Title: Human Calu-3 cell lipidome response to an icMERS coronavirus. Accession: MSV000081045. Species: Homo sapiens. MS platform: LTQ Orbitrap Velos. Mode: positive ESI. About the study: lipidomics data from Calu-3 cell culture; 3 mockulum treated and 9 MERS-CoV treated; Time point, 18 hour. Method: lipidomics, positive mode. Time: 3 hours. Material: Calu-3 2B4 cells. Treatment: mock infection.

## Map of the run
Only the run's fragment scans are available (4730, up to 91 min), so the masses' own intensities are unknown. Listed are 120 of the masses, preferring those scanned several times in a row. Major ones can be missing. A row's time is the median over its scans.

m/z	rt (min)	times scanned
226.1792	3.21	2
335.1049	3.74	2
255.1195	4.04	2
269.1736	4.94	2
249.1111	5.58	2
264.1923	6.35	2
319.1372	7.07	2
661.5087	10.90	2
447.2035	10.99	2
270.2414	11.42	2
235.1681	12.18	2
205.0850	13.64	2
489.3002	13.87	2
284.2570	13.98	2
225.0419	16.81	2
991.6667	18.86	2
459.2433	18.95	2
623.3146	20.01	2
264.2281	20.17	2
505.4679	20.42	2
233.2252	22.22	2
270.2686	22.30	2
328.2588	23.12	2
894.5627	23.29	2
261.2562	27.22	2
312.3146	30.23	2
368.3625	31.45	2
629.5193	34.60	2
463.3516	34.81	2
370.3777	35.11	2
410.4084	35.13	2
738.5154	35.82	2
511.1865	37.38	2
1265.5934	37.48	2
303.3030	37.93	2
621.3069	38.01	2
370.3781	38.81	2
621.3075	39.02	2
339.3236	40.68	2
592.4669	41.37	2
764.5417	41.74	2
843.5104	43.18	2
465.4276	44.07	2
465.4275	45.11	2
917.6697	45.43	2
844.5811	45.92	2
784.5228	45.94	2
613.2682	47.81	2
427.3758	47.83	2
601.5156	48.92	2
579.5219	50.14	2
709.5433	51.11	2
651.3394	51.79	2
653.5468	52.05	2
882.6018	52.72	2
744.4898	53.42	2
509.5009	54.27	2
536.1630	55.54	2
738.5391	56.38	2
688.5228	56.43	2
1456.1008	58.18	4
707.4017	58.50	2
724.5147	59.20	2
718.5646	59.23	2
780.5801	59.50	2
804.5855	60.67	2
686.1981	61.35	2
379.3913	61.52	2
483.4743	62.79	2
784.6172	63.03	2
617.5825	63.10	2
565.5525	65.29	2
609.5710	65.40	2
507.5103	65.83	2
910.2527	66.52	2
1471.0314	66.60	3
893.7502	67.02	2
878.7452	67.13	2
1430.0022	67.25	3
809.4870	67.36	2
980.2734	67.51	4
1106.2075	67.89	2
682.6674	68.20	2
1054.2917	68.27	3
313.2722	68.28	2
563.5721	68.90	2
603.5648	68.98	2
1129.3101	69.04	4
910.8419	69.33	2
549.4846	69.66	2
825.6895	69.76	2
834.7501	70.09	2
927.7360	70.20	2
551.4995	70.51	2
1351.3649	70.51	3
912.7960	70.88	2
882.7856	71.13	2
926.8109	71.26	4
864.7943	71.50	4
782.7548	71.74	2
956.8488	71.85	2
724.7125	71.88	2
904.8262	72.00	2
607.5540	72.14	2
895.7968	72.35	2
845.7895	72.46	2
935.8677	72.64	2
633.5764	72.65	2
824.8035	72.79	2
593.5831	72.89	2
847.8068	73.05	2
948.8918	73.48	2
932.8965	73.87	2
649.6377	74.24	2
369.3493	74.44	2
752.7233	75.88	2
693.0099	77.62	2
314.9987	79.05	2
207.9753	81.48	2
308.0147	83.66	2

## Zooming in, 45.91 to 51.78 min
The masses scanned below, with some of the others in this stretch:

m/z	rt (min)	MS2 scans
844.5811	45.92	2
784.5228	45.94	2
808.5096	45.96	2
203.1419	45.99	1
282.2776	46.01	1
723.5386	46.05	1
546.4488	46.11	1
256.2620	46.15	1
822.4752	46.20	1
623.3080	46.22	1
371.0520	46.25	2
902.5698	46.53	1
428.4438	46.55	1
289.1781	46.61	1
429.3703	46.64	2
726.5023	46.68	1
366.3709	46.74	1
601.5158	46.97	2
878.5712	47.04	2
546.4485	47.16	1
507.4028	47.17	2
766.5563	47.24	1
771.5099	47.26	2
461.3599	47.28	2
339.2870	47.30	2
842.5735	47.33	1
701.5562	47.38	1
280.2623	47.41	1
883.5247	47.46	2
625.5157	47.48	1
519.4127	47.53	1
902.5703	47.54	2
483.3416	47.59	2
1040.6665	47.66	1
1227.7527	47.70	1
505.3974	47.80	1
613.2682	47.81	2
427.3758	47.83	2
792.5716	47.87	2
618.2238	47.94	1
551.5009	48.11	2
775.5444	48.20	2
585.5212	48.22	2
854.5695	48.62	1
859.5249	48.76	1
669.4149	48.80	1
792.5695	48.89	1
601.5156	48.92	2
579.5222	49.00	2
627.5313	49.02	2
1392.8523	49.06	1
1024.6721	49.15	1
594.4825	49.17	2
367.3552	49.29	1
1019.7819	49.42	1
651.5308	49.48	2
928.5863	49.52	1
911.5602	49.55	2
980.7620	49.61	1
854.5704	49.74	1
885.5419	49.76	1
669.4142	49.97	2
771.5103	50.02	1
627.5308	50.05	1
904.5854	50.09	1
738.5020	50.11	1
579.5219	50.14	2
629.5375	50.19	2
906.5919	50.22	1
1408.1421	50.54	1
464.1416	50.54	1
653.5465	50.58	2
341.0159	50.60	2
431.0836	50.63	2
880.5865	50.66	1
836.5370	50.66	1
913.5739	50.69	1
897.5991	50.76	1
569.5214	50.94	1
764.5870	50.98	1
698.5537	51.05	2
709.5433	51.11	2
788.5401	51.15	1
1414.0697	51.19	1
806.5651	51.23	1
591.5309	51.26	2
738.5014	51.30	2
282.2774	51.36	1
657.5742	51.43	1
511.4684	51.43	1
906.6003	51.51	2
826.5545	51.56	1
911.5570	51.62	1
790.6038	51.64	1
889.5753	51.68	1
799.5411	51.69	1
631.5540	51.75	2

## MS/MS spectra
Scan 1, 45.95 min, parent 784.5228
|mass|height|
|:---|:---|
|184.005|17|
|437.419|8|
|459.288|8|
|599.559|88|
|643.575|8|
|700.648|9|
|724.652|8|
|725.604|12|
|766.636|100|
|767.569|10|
Best ion formula, uncertain: C48H70N3O6+. Another ion of the same compound would help confirm this. Much of the strong signal is not assigned to this ion.

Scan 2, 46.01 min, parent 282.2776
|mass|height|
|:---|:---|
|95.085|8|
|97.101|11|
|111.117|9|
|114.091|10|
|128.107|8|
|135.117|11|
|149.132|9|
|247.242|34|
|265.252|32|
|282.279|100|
Tentatively the lipid FA 18:1 amide (C18H35NO, [M+H]+). Estimated probability 0.61.
Assigned peaks: 282.279: C18H36NO+ precursor | 265.252: C18H33O+ loss of NH3 | 247.242: C18H31+ loss of H2O + NH3 | 149.132: C11H17+ | 135.117: C10H15+ | 128.107: C7H14NO+ | 114.091: C6H12NO+ | 111.117: C8H15+ | 97.101: C7H13+ | 95.085: C7H11+

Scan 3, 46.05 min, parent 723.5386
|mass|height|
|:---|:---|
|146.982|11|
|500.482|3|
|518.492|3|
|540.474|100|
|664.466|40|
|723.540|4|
Tentatively the lipid SM 34:2;O2 (C39H77N2O6P, [M+Na]+). Estimated probability 0.55.
Assigned peaks: 723.540: C39H77N2NaO6P+ precursor | 664.466: C36H68NNaO6P+ loss of C3H9N | 540.474: C34H63NNaO2+ | 146.982: C2H5NaO4P+

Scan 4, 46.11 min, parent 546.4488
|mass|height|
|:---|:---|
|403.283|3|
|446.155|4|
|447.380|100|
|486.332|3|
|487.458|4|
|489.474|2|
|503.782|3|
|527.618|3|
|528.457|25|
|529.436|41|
Best ion formula, uncertain: C34H60NO4+. A better scan would help confirm this.

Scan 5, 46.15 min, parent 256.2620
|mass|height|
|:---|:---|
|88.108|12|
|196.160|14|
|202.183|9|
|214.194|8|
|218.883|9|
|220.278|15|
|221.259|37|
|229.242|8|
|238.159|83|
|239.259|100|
Best ion formula, uncertain: C16H34NO+. Much of the strong signal is not assigned to this ion.

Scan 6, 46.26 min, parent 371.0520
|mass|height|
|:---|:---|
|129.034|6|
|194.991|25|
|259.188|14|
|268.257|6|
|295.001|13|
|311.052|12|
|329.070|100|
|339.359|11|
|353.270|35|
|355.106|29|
Reads as metal adduct ion. A better scan would help confirm this. Estimated probability 0.76.

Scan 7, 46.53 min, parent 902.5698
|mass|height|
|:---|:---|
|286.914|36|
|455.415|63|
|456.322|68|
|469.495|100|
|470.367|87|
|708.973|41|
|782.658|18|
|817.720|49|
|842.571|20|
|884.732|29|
Best ion formula, uncertain: C47H85NO13P+. Another ion of the same compound would help confirm this.

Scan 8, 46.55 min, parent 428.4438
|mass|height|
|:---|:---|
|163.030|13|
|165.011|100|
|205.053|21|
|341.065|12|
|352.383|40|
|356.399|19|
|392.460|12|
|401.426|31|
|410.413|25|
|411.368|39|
Best ion formula, uncertain: C27H58NO2+. A better scan would help confirm this.

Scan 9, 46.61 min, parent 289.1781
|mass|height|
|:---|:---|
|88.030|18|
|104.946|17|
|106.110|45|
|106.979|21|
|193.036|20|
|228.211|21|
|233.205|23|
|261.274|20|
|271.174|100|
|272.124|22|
Best ion formula, uncertain: C18H25O3+. Much of the strong signal is not assigned to this ion.

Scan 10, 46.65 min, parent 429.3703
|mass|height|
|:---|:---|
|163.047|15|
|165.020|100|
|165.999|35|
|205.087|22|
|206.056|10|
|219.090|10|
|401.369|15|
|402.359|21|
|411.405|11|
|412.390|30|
The ion is C29H49O2+. A better scan would help confirm this. Much of the strong signal is not assigned to this ion.

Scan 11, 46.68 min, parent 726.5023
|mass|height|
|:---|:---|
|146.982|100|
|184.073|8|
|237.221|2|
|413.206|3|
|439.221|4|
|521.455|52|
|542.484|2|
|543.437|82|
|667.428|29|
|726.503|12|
C38H74NNaO8P+; most likely C38H74NO8P as [M+Na]+. No structure assigned. Estimated probability 0.87.
Assigned peaks: 726.503: C38H74NNaO8P+ precursor | 667.428: C35H65NaO8P+ loss of C3H9N | 543.437: C33H60NaO4+ | 146.982: C2H5NaO4P+

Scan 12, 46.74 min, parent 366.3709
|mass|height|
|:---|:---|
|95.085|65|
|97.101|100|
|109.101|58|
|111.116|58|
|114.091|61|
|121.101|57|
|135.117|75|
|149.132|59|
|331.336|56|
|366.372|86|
Tentatively the lipid FA 24:1 amide (C24H47NO, [M+H]+). Estimated probability 0.53.
Assigned peaks: 366.372: C24H48NO+ precursor | 331.336: C24H43+ loss of H2O + NH3 | 149.132: C11H17+ | 135.117: C10H15+ | 121.101: C9H13+ | 114.091: C6H12NO+ | 111.116: C8H15+ | 109.101: C8H13+ | 97.101: C7H13+ | 95.085: C7H11+

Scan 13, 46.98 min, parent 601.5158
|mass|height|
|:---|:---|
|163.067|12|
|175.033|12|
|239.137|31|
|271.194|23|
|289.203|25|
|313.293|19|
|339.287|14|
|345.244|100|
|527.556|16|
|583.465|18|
Best ion formula, uncertain: C39H69O4+.

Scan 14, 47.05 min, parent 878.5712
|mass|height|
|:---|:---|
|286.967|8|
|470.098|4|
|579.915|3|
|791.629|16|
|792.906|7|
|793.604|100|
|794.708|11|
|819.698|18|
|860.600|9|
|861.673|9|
Best ion formula, uncertain: C45H85NO13P+. Another ion of the same compound would help confirm this.

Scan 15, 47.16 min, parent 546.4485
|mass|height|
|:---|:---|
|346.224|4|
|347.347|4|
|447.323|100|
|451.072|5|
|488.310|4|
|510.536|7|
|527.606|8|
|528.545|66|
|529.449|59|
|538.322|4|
Best ion formula, uncertain: C34H60NO4+. A better scan would help confirm this. Much of the strong signal is not assigned to this ion.

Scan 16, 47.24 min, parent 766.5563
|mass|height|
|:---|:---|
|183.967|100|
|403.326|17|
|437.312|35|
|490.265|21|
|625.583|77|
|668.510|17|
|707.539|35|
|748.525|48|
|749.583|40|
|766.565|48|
Best ion formula, uncertain: C40H81NO10P+. A better scan would help confirm this.

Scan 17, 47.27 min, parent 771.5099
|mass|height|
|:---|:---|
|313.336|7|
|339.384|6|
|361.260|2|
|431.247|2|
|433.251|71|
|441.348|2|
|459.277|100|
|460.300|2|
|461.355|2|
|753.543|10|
Best ion formula, uncertain: C40H77NaO10P+. A better scan would help confirm this. Much of the strong signal is not assigned to this ion.

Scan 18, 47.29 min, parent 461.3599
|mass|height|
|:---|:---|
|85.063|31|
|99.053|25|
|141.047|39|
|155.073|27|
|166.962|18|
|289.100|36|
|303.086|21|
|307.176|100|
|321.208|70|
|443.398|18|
The ion is C29H49O4+. A better scan would help confirm this. Much of the strong signal is not assigned to this ion.

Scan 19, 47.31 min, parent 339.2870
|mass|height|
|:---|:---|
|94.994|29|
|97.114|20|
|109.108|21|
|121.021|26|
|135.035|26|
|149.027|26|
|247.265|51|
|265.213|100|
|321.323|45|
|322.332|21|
The ion is C21H39O3+. A better scan would help confirm this. Much of the strong signal is not assigned to this ion.

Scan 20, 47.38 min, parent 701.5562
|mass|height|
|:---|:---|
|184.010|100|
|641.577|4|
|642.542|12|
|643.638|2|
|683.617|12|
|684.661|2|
Best ion formula, uncertain: C39H78N2O6P+. A better scan would help confirm this.

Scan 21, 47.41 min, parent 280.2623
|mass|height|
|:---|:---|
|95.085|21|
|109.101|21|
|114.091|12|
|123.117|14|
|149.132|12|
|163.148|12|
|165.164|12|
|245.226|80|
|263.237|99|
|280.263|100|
Likely the lipid FA 18:2 amide (C18H33NO, [M+H]+). Estimated probability 0.73.
Assigned peaks: 280.263: C18H34NO+ precursor | 263.237: C18H31O+ loss of NH3 | 245.226: C18H29+ loss of H2O + NH3 | 165.164: C12H21+ | 163.148: C12H19+ | 149.132: C11H17+ | 123.117: C9H15+ | 114.091: C6H12NO+ | 109.101: C8H13+ | 95.085: C7H11+

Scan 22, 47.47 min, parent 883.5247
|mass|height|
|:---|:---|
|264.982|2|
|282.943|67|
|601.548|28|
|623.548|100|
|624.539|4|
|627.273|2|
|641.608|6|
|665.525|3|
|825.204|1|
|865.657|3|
C45H81NaO13P+; most likely C45H81O13P as [M+Na]+. No structure assigned. A better scan would help confirm this. Estimated probability 0.90.
Assigned peaks: 623.548: C37H77NaO3P+

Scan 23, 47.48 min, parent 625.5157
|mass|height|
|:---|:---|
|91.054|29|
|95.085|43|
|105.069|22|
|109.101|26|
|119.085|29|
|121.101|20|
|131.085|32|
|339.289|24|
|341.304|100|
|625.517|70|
Best ion formula, uncertain: C41H69O4+.
Assigned peaks: 625.517: C41H69O4+ precursor | 341.304: C21H41O3+ | 339.289: C21H39O3+ | 131.085: C10H11+ | 121.101: C9H13+ | 119.085: C9H11+ | 109.101: C8H13+ | 105.069: C8H9+ | 95.085: C7H11+ | 91.054: C7H7+

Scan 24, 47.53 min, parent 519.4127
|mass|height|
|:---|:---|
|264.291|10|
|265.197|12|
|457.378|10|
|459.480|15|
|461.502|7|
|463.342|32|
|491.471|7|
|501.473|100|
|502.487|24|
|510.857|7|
Best ion formula, uncertain: C31H55N2O4+. A better scan would help confirm this.

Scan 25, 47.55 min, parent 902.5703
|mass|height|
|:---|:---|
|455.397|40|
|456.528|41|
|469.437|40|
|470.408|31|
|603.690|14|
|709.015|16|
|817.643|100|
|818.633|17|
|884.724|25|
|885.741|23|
Best ion formula, uncertain: C47H85NO13P+.

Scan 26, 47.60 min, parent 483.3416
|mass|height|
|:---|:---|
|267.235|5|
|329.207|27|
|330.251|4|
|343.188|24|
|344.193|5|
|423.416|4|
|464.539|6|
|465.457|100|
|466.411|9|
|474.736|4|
The ion is C29H48NaO4+. A better scan would help confirm this.

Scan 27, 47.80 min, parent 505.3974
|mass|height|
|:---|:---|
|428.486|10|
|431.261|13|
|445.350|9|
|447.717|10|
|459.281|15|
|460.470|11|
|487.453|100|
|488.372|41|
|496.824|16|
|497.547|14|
Best ion formula, uncertain: C30H53N2O4+.

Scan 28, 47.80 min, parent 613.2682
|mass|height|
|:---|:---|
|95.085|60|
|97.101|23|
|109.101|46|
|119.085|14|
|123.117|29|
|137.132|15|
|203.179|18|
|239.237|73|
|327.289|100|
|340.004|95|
By mass alone: 137.132 C10H17+, 123.117 C9H15+, 119.085 C9H11+, 109.101 C8H13+, 97.101 C7H13+, 95.085 C7H11+. Tentative formulas, best first: C27H41N4O12+, score 0.10.

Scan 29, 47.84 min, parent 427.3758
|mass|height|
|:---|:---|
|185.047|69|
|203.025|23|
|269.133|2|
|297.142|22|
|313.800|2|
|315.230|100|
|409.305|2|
The ion is C26H51O4+. A better scan would help confirm this. Much of the strong signal is not assigned to this ion.

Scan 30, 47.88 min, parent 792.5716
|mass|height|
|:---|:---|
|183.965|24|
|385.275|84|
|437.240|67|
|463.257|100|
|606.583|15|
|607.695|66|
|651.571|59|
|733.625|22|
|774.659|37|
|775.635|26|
Best ion formula, uncertain: C42H83NO10P+. A better scan would help confirm this.

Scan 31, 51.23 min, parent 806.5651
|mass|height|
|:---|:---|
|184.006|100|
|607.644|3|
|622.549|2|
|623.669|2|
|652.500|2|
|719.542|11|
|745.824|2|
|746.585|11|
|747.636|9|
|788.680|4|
Best ion formula, uncertain: C46H81NO8P+. Estimated probability 0.50.

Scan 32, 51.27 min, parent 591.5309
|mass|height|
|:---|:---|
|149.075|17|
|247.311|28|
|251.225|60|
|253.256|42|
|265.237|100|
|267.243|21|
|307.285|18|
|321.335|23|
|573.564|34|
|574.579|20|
Best ion formula, uncertain: C38H71O4+. A better scan would help confirm this.

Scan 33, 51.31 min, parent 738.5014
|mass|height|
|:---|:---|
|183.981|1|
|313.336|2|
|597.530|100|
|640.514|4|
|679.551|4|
The ion is C41H73NO8P+. A better scan would help confirm this.

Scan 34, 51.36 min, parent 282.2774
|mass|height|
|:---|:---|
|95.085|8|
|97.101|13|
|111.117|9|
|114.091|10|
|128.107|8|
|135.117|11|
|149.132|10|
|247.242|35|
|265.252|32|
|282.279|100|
Tentatively the lipid FA 18:1 amide (C18H35NO, [M+H]+). Estimated probability 0.61.
Assigned peaks: 282.279: C18H36NO+ precursor | 265.252: C18H33O+ loss of NH3 | 247.242: C18H31+ loss of H2O + NH3 | 149.132: C11H17+ | 135.117: C10H15+ | 128.107: C7H14NO+ | 114.091: C6H12NO+ | 111.117: C8H15+ | 97.101: C7H13+ | 95.085: C7H11+

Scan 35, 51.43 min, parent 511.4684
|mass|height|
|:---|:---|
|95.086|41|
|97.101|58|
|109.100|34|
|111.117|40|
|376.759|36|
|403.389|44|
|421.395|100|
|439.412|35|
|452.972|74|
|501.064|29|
Best ion formula, uncertain: C32H63O4+. A better scan would help confirm this.

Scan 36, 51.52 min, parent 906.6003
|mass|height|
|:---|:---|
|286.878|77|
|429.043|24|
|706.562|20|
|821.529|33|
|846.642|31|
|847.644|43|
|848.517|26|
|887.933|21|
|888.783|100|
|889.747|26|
Best ion formula, uncertain: C47H89NO13P+. A better scan would help confirm this.

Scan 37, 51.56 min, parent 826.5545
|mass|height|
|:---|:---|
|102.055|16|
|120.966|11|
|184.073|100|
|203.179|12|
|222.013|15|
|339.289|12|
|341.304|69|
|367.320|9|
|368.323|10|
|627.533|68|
C45H81NO10P+; most likely C45H80NO10P as [M+H]+. No structure assigned. Estimated probability 0.87.
Assigned peaks: 627.533: C41H71O4+ | 367.320: C23H43O3+ | 341.304: C21H41O3+ | 339.289: C21H39O3+ | 203.179: C15H23+ | 184.073: C5H15NO4P+ | 102.055: C4H8NO2+
Structure candidates for C45H80NO10P [M+H]+, most likely first: CCCCCC=CCC=CCC=CCC=CCCCC(=O)OC(COC(=O)CCCCCCCCCCCCCCCCC)COP(=O)(O)OCCNCC(=O)O 0.14 | not listed 0.86

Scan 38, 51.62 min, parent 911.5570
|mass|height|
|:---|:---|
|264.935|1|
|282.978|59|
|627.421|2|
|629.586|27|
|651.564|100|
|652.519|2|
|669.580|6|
C47H85NaO13P+; most likely C47H85O13P as [M+Na]+. No structure assigned. A better scan would help confirm this. Estimated probability 0.75.
Assigned peaks: 629.586: C42H77O3+

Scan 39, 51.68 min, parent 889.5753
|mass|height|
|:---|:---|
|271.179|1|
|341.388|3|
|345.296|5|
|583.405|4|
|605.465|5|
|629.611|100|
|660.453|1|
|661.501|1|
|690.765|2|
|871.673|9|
Appears at about the same time as scan 38, and together they fit one molecule, C47H85O13P, as [M+Na]+ there and [M+H]+ here. Likely the lipid PI 38:3 (C47H85O13P, [M+H]+). A better scan would help confirm this. Estimated probability 0.80.

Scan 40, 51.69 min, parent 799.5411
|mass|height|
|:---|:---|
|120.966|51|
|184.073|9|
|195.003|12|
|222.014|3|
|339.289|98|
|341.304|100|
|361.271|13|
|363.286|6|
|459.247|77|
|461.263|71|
Best ion formula, uncertain: C42H81NaO10P+.
Assigned peaks: 461.263: C21H43NaO7P+ | 459.247: C21H41NaO7P+ | 363.286: C21H40NaO3+ | 361.271: C21H38NaO3+ | 341.304: C21H41O3+ | 339.289: C21H39O3+ | 195.003: C3H9NaO6P+

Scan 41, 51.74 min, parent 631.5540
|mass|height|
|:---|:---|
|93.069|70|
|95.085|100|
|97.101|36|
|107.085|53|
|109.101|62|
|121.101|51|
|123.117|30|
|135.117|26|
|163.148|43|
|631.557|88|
By mass alone: 163.148 C12H19+, 135.117 C10H15+, 123.117 C9H15+, 121.101 C9H13+, 109.101 C8H13+, 107.085 C8H11+, 97.101 C7H13+, 95.085 C7H11+, 93.069 C7H9+.

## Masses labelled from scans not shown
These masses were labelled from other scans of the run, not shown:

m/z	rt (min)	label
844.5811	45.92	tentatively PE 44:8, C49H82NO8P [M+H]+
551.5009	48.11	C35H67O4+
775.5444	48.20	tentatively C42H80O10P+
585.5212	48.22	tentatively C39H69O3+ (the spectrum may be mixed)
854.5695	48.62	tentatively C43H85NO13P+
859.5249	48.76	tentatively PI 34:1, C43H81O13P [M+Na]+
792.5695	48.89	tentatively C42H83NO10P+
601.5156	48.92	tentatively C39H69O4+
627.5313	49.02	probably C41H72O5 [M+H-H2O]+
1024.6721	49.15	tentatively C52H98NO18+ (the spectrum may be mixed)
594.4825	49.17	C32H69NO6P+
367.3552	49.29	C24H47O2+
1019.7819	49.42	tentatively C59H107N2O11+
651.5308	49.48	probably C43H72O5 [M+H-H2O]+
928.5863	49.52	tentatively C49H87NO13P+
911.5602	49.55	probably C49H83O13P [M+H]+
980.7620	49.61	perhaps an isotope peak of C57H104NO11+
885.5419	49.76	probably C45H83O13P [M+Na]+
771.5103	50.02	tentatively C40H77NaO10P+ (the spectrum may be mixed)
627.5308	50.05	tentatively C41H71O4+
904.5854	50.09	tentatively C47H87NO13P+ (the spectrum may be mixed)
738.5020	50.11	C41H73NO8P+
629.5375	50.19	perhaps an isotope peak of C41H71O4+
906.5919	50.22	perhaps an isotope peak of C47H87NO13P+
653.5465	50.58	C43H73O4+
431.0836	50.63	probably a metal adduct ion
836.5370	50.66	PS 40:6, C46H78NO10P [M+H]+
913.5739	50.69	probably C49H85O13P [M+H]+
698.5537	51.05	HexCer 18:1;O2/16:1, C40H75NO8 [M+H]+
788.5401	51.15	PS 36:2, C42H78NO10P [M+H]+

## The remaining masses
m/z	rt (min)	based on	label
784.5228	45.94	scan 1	tentatively C48H70N3O6+ (the spectrum may be mixed)
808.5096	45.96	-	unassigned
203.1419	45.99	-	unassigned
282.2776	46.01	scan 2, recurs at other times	tentatively FA 18:1 amide, C18H35NO [M+H]+, usually a lab contaminant (perhaps background, or a peak's tail)
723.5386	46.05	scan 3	tentatively SM 34:2;O2, C39H77N2O6P [M+Na]+
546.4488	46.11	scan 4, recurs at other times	tentatively C34H60NO4+ (perhaps background, or a peak's tail)
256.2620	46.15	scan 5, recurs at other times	tentatively C16H34NO+ (the spectrum may be mixed) (perhaps background, or a peak's tail)
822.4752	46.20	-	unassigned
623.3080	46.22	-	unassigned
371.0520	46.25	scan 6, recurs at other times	probably a metal adduct ion (perhaps background, or a peak's tail)
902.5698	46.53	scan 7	tentatively C47H85NO13P+
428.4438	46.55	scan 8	tentatively C27H58NO2+
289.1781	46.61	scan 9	tentatively C18H25O3+ (the spectrum may be mixed)
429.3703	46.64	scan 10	probably C29H49O2+ (the spectrum may be mixed)
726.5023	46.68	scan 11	probably C38H74NO8P [M+Na]+
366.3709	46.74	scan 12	tentatively FA 24:1 amide, C24H47NO [M+H]+, usually a lab contaminant
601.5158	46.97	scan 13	tentatively C39H69O4+
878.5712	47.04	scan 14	tentatively C45H85NO13P+
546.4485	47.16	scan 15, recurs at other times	tentatively C34H60NO4+ (the spectrum may be mixed) (perhaps background, or a peak's tail)
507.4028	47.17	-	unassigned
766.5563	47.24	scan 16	tentatively C40H81NO10P+
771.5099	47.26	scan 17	tentatively C40H77NaO10P+ (the spectrum may be mixed)
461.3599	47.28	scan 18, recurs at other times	probably C29H49O4+ (the spectrum may be mixed) (perhaps background, or a peak's tail)
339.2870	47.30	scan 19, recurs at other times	probably C21H39O3+ (the spectrum may be mixed) (perhaps background, or a peak's tail)
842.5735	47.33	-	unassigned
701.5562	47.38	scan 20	tentatively C39H78N2O6P+
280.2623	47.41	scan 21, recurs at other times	likely FA 18:2 amide, C18H33NO [M+H]+ (perhaps background, or a peak's tail)
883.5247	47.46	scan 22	probably C45H81O13P [M+Na]+
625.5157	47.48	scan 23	tentatively C41H69O4+
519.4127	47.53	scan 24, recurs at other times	tentatively C31H55N2O4+ (perhaps background, or a peak's tail)
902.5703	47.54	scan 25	tentatively C47H85NO13P+
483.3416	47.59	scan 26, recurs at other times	probably C29H48NaO4+ (perhaps background, or a peak's tail)
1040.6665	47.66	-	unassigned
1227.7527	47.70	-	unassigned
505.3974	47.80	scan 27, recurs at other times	tentatively C30H53N2O4+ (perhaps background, or a peak's tail)
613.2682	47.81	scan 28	unassigned
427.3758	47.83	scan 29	probably C26H51O4+ (the spectrum may be mixed)
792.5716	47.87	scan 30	tentatively C42H83NO10P+
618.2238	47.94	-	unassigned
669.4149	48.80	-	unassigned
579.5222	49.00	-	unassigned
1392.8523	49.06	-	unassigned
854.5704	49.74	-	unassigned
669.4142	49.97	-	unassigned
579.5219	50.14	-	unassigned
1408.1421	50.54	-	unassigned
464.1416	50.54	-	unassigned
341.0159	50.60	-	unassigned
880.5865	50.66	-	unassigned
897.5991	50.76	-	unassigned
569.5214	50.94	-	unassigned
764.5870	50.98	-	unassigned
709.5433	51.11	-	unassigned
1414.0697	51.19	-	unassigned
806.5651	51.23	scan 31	tentatively C46H81NO8P+
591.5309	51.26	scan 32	tentatively C38H71O4+
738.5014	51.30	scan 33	probably C41H73NO8P+
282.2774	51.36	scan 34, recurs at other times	tentatively FA 18:1 amide, C18H35NO [M+H]+, usually a lab contaminant (perhaps background, or a peak's tail)
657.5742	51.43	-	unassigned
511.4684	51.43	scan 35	tentatively C32H63O4+
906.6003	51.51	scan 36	tentatively C47H89NO13P+
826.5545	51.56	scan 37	probably C45H80NO10P [M+H]+
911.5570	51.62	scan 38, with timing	probably [M+Na]+ of the molecule that gives 889.5753 (likely PI 38:3)
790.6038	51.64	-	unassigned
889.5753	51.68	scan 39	likely PI 38:3, C47H85O13P [M+H]+
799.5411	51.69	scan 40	tentatively C42H81NaO10P+
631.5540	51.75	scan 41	unassigned

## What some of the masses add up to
- At 51.68 min, 2 masses probably come from one molecule, likely PI 38:3 (C47H85O13P): 889.5753 [M+H]+ and 911.5570 [M+Na]+.